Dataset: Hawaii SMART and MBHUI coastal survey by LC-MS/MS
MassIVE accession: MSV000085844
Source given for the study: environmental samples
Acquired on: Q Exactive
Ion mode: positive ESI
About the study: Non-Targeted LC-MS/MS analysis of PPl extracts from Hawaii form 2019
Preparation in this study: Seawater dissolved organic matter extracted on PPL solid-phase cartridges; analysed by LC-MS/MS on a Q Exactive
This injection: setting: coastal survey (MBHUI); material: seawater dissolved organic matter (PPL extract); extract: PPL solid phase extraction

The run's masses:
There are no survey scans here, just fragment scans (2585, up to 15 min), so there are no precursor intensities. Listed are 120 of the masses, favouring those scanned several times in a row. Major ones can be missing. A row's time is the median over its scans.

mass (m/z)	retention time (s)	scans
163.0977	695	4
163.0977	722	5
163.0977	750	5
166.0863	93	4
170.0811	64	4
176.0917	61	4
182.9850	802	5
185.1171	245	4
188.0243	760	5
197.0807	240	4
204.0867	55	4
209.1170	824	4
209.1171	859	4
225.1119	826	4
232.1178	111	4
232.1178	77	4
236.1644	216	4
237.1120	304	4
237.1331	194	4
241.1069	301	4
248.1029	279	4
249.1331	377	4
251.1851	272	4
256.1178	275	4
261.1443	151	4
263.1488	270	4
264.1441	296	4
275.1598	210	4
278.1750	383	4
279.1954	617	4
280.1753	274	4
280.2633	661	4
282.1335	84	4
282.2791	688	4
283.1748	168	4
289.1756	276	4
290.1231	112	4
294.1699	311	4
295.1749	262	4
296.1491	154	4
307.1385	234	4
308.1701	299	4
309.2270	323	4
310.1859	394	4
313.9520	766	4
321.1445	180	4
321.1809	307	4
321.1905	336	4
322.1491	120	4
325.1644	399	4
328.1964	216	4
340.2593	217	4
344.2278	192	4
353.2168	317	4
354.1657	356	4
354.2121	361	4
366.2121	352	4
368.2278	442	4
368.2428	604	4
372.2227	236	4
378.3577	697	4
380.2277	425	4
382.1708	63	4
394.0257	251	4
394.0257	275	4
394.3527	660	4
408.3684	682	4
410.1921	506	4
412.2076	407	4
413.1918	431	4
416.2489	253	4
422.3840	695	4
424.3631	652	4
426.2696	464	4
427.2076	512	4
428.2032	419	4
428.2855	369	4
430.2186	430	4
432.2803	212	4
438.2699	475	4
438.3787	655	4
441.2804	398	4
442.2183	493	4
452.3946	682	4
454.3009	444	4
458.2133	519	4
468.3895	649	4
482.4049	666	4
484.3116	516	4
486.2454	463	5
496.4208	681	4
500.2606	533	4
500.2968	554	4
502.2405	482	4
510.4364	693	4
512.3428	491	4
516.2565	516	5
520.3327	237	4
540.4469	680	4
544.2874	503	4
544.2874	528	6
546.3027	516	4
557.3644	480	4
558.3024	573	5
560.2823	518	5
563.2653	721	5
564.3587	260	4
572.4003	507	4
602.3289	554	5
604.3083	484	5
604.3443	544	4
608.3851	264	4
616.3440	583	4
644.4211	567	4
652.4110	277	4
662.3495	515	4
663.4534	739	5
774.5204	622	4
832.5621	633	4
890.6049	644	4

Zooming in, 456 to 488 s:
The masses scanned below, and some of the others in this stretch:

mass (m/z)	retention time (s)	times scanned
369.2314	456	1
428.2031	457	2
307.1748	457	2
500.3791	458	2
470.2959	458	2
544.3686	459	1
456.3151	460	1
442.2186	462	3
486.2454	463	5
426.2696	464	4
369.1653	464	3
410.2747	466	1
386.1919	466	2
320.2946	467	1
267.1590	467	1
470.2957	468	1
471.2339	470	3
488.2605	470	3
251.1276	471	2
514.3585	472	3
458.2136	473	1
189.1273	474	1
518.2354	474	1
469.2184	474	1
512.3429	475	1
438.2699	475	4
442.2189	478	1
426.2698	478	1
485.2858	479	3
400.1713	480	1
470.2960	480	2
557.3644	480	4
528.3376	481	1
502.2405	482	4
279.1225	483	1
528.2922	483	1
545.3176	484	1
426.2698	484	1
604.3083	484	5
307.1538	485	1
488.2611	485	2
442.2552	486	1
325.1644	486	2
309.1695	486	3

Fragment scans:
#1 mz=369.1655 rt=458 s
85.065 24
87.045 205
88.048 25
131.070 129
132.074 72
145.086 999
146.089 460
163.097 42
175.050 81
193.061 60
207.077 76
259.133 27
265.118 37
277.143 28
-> Ion formula probably C17H25N2O7+. Confidence 0.56.
Assigned peaks:
87.045: C4H7O2+
131.070: C6H11O3+
145.086: C7H13O3+
163.097: C7H15O4+
175.050: C9H7N2O2+
193.061: C9H9N2O3+
207.077: C10H11N2O3+

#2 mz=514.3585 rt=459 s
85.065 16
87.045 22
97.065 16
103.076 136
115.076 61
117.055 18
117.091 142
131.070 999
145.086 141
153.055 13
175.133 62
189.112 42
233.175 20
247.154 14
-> C24H52NO10+; most likely C24H48O10 as [M+NH4]+. No structure assigned. Confidence 0.98.
Assigned peaks:
103.076: C5H11O2+
115.076: C6H11O2+
117.091: C6H13O2+
131.070: C6H11O3+
145.086: C7H13O3+
175.133: C9H19O3+
189.112: C9H17O4+
Chance of each structure for C24H48O10 [M+NH4]+:
CC(O)COC(C)COC(C)COC(C)COC(C)COC(C)COC(C)COC(C)C(=O)O (in silico), p=13%
CC(O)COC(C)COC(C)COC(C)COC(C)COC(C)COC(C)COCCC(=O)O, p=10%
CC(O)COC(C)COC(C)COC(C)C(=O)OC(C)COC(C)COC(C)COC(C)CO, p=4%
other, p=73%

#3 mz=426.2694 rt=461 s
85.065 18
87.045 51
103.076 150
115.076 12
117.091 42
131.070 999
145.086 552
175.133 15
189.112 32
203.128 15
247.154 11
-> C19H40NO9+; most likely C19H36O9 as [M+NH4]+. No structure assigned. Confidence 0.85.
Assigned peaks:
87.045: C4H7O2+
103.076: C5H11O2+
117.091: C6H13O2+
131.070: C6H11O3+
145.086: C7H13O3+

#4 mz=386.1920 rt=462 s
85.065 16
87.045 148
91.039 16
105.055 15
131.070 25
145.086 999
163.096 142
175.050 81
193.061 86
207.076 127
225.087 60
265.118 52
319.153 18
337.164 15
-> Ranked ion formulas (unconfirmed): C17H28N3O7+ 0.21. Fragments with one fitting formula: 145.086 C7H13O3+, 87.045 C4H7O2+.

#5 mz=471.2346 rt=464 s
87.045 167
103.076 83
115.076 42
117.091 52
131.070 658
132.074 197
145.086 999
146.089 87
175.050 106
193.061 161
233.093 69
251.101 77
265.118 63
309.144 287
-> Fragments with one fitting formula: 145.086 C7H13O3+, 131.070 C6H11O3+, 117.091 C6H13O2+, 103.076 C5H11O2+, 87.045 C4H7O2+.

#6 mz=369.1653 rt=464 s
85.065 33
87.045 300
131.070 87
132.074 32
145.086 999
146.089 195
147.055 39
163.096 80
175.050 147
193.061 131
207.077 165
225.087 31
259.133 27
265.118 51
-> Ion formula probably C17H25N2O7+. Confidence 0.56.
Assigned peaks:
87.045: C4H7O2+
131.070: C6H11O3+
145.086: C7H13O3+
163.096: C7H15O4+
175.050: C9H7N2O2+
193.061: C9H9N2O3+
207.077: C10H11N2O3+
265.118: C13H17N2O4+

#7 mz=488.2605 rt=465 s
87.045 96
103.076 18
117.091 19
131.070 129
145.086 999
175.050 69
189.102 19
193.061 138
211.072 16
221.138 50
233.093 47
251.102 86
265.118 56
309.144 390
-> Fragments with one fitting formula: 131.070 C6H11O3+, 87.045 C4H7O2+.

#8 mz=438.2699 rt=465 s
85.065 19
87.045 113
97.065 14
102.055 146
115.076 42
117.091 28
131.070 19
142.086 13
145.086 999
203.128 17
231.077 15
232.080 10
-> Ranked ion formulas (unconfirmed): C20H40NO9+ 0.81. Assuming C20H40NO9+: assigned product ions: 145.086 C7H13O3+, 115.076 C6H11O2+, 87.045 C4H7O2+.

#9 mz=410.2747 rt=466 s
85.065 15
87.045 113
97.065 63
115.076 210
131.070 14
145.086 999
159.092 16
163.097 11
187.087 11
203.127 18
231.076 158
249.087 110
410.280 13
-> Ranked ion formulas (unconfirmed): C19H40NO8+ 0.87. If right, neutral C19H36O8, [M+NH4]+. Assuming C19H40NO8+: fragment formulas: 145.086 C7H13O3+, 115.076 C6H11O2+, 97.065 C6H9O+, 87.045 C4H7O2+.

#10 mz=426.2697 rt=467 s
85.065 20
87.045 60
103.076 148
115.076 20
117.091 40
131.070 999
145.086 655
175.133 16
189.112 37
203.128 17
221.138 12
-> C19H40NO9+; most likely C19H36O9 as [M+NH4]+. No structure assigned. Confidence 0.85.
Assigned peaks:
87.045: C4H7O2+
103.076: C5H11O2+
117.091: C6H13O2+
131.070: C6H11O3+
145.086: C7H13O3+

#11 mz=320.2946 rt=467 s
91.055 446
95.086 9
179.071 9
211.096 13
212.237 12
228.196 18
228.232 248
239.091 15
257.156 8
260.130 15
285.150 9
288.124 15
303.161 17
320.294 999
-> Composition C21H38NO+; not identified further. Confidence 1.00.
Assigned peaks:
91.055: C7H7+
228.232: C14H30NO+
320.294: C21H38NO+ precursor
Chance of each structure for C21H38NO [M]+:
benzyl-(2-hydroxydodecyl)-dimethylazanium, CCCCCCCCCCC(O)C[N+](C)(C)Cc1ccccc1, p=18%
benzyl-(12-hydroxydodecyl)-dimethylazanium, C[N+](C)(CCCCCCCCCCCCO)Cc1ccccc1, p=12%
benzyl-(11-hydroxydodecyl)-dimethylazanium, CC(O)CCCCCCCCCC[N+](C)(C)Cc1ccccc1, p=5%
other, p=65%

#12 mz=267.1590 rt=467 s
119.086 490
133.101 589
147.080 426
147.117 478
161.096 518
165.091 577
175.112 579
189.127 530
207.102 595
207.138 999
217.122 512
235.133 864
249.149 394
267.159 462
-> Composition C15H23O4+; not identified further. Confidence 1.00.
Assigned peaks:
119.086: C9H11+
133.101: C10H13+
147.080: C10H11O+
147.117: C11H15+
161.096: C11H13O+
165.091: C10H13O2+
175.112: C12H15O+
189.127: C13H17O+
207.102: C12H15O3+
207.138: C13H19O2+
217.122: C14H17O2+
235.133: C14H19O3+
249.149: C15H21O3+
267.159: C15H23O4+ precursor

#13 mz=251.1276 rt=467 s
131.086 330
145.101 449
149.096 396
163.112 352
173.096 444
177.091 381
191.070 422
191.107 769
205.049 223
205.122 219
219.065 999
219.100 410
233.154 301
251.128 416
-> C14H19O4+; most likely C14H18O4 as [M+H]+. No structure assigned. Confidence 0.82.
Assigned peaks:
131.086: C10H11+
145.101: C11H13+
149.096: C10H13O+
163.112: C11H15O+
173.096: C12H13O+
177.091: C11H13O2+
191.070: C11H11O3+
191.107: C12H15O2+
205.122: C13H17O2+
251.128: C14H19O4+ precursor

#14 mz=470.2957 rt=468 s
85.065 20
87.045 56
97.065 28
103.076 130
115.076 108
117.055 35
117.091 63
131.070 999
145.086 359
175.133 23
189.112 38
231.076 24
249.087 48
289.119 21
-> C21H44NO10+; most likely C21H40O10 as [M+NH4]+. No structure assigned. Confidence 0.82.
Assigned peaks:
87.045: C4H7O2+
103.076: C5H11O2+
115.076: C6H11O2+
117.091: C6H13O2+
131.070: C6H11O3+
145.086: C7H13O3+
Chance of each structure for C21H40O10 [M+NH4]+:
C=COCCOCCOCCOCCOCCOCCOCCOCCC(=O)OCC, p=18%
other, p=82%

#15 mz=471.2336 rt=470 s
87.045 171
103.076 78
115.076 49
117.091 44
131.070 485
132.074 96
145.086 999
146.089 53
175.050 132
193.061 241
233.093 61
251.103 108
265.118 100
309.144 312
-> Fragments with one fitting formula: 145.086 C7H13O3+, 131.070 C6H11O3+, 103.076 C5H11O2+, 87.045 C4H7O2+.

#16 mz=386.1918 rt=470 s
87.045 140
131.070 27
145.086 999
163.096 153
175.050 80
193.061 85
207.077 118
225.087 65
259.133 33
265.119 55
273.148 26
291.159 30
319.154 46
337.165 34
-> Ranked ion formulas (unconfirmed): C17H28N3O7+ 0.41. Fragments with one fitting formula: 145.086 C7H13O3+, 87.045 C4H7O2+.

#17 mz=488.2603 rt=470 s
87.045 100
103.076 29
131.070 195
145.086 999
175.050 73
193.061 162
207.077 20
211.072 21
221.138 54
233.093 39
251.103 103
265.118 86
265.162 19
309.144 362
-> Fragments with one fitting formula: 145.086 C7H13O3+, 131.070 C6H11O3+, 87.045 C4H7O2+.

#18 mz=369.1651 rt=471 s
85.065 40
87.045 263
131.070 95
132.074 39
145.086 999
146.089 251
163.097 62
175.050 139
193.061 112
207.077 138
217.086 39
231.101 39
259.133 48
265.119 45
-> Ion formula probably C17H25N2O7+. Confidence 0.56.
Assigned peaks:
85.065: C5H9O+
87.045: C4H7O2+
131.070: C6H11O3+
145.086: C7H13O3+
163.097: C7H15O4+
175.050: C9H7N2O2+
193.061: C9H9N2O3+
207.077: C10H11N2O3+
259.133: C16H19O3+
265.119: C13H17N2O4+

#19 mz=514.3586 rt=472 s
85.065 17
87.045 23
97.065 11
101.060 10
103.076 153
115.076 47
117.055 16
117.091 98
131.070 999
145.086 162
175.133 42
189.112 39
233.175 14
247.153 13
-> C24H52NO10+; most likely C24H48O10 as [M+NH4]+. No structure assigned. Confidence 0.98.
Assigned peaks:
103.076: C5H11O2+
115.076: C6H11O2+
117.091: C6H13O2+
131.070: C6H11O3+
145.086: C7H13O3+
175.133: C9H19O3+
Chance of each structure for C24H48O10 [M+NH4]+:
CC(O)COC(C)COC(C)COC(C)COC(C)COC(C)COC(C)COC(C)C(=O)O (in silico), p=13%
CC(O)COC(C)COC(C)COC(C)COC(C)COC(C)COC(C)COCCC(=O)O, p=10%
CC(O)COC(C)COC(C)COC(C)C(=O)OC(C)COC(C)COC(C)COC(C)CO, p=4%
other, p=73%

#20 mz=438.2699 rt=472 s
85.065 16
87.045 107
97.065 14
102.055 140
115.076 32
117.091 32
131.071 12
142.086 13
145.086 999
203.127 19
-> Ranked ion formulas (unconfirmed): C20H40NO9+ 0.83. Assuming C20H40NO9+: peaks explained: 145.086 C7H13O3+, 87.045 C4H7O2+.

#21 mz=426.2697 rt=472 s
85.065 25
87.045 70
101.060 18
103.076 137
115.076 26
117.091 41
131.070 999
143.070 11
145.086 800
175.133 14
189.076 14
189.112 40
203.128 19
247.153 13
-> C19H40NO9+; most likely C19H36O9 as [M+NH4]+. No structure assigned. Confidence 0.85.
Assigned peaks:
87.045: C4H7O2+
103.076: C5H11O2+
117.091: C6H13O2+
131.070: C6H11O3+
145.086: C7H13O3+
189.112: C9H17O4+

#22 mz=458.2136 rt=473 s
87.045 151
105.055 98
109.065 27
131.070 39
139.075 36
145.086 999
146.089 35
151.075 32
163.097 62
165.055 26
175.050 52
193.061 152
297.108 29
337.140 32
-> Fragments with one fitting formula: 145.086 C7H13O3+, 105.055 C4H9O3+, 87.045 C4H7O2+.

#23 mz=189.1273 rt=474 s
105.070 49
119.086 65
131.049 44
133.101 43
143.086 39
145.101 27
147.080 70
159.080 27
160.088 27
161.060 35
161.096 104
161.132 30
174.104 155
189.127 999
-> Composition C13H17O+; not identified further. Confidence 1.00.
Assigned peaks:
105.070: C8H9+
119.086: C9H11+
131.049: C9H7O+
133.101: C10H13+
143.086: C11H11+
145.101: C11H13+
147.080: C10H11O+
159.080: C11H11O+
160.088: C11H12O+•
161.096: C11H13O+
161.132: C12H17+
174.104: C12H14O+•
189.127: C13H17O+ precursor

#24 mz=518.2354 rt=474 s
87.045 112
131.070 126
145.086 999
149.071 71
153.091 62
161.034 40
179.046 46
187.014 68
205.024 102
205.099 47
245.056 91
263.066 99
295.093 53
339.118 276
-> Fragments with one fitting formula: 145.086 C7H13O3+, 131.070 C6H11O3+, 87.045 C4H7O2+.

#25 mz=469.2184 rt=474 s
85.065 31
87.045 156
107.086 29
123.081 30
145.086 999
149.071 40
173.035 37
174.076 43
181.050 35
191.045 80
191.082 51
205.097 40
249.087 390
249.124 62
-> Ranked ion formulas (unconfirmed): C22H33N2O9+ 0.20. Fragments with one fitting formula: 145.086 C7H13O3+, 87.045 C4H7O2+.

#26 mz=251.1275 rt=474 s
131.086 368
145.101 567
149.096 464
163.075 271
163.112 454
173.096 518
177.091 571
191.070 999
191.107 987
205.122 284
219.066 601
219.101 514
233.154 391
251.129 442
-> Composition C14H19O4+; not identified further. Confidence 0.99.
Assigned peaks:
131.086: C10H11+
145.101: C11H13+
149.096: C10H13O+
163.075: C10H11O2+
163.112: C11H15O+
173.096: C12H13O+
177.091: C11H13O2+
191.070: C11H11O3+
191.107: C12H15O2+
205.122: C13H17O2+
251.129: C14H19O4+ precursor

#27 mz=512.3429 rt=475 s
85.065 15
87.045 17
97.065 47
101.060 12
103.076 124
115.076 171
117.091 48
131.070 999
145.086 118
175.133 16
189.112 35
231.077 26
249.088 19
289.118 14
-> Ion formula probably C24H50NO10+. Confidence 0.59.
Assigned peaks:
97.065: C6H9O+
103.076: C5H11O2+
115.076: C6H11O2+
117.091: C6H13O2+
131.070: C6H11O3+
145.086: C7H13O3+

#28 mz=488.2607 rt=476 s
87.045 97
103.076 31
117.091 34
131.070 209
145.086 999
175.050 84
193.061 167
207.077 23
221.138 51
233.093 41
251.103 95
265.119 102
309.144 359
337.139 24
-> Ion formula probably C25H39NNaO7+. This ion alone may not settle the call. Confidence 0.66.
Assigned peaks:
87.045: C4H7O2+
131.070: C6H11O3+
145.086: C7H13O3+

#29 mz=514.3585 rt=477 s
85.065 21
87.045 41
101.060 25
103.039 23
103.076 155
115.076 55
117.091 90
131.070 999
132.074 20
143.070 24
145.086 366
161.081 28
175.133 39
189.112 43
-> C24H52NO10+; most likely C24H48O10 as [M+NH4]+. No structure assigned. Confidence 0.95.
Assigned peaks:
87.045: C4H7O2+
103.076: C5H11O2+
115.076: C6H11O2+
117.091: C6H13O2+
131.070: C6H11O3+
145.086: C7H13O3+
189.112: C9H17O4+
Chance of each structure for C24H48O10 [M+NH4]+:
CC(O)COC(C)COC(C)COC(C)COC(C)COC(C)COC(C)COC(C)C(=O)O (in silico), p=13%
CC(O)COC(C)COC(C)COC(C)COC(C)COC(C)COC(C)COCCC(=O)O, p=10%
CC(O)COC(C)COC(C)COC(C)C(=O)OC(C)COC(C)COC(C)COC(C)CO, p=4%
other, p=73%

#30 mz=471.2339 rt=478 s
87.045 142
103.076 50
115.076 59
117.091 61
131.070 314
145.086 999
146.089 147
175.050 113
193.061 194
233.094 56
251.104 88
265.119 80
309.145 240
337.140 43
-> Ranked ion formulas (unconfirmed): C22H35N2O9+ 0.22. Fragments with one fitting formula: 145.086 C7H13O3+, 131.070 C6H11O3+, 117.091 C6H13O2+, 115.076 C6H11O2+, 87.045 C4H7O2+.

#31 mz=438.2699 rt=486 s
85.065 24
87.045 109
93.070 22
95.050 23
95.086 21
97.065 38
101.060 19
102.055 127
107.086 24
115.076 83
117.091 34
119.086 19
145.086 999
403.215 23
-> Ranked ion formulas (unconfirmed): C20H40NO9+ 0.82. Assuming C20H40NO9+: assigned ions: 145.086 C7H13O3+, 115.076 C6H11O2+, 87.045 C4H7O2+.

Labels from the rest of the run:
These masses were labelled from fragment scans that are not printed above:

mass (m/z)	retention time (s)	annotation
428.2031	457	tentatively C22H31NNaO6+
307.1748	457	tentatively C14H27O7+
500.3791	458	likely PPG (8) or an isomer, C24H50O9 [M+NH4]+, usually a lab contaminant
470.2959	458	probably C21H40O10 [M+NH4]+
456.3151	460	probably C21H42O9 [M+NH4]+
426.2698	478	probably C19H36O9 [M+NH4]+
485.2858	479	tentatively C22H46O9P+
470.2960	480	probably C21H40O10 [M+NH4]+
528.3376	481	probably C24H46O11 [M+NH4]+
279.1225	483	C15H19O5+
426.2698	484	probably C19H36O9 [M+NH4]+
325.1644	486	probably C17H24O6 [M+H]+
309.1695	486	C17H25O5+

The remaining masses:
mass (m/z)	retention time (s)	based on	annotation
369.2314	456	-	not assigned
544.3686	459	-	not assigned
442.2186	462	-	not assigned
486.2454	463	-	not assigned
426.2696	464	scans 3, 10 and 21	probably C19H36O9 [M+NH4]+
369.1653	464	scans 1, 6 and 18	tentatively C17H25N2O7+
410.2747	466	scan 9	not assigned
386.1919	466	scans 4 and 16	not assigned
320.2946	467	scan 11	C21H38NO+
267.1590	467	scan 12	C15H23O4+
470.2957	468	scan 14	probably C21H40O10 [M+NH4]+
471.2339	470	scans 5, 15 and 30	not assigned
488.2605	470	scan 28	tentatively C25H39NNaO7+
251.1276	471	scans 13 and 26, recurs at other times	probably C14H18O4 [M+H]+ (perhaps background, or a peak's tail)
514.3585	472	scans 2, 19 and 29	probably C24H48O10 [M+NH4]+
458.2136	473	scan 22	not assigned
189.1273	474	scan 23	C13H17O+
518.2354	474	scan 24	not assigned
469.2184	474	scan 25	not assigned
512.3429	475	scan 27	tentatively C24H50NO10+
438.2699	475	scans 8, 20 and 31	not assigned
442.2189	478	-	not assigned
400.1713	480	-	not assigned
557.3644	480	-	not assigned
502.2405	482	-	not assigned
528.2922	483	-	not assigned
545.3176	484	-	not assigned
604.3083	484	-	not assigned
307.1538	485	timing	probably [M+H-H2O]+ of the molecule that gives 325.1644 (C17H24O6)
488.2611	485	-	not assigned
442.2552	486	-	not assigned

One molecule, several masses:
- At 486 s, 2 masses probably come from one molecule, C17H24O6: 325.1644 [M+H]+ and 307.1538 [M+H-H2O]+.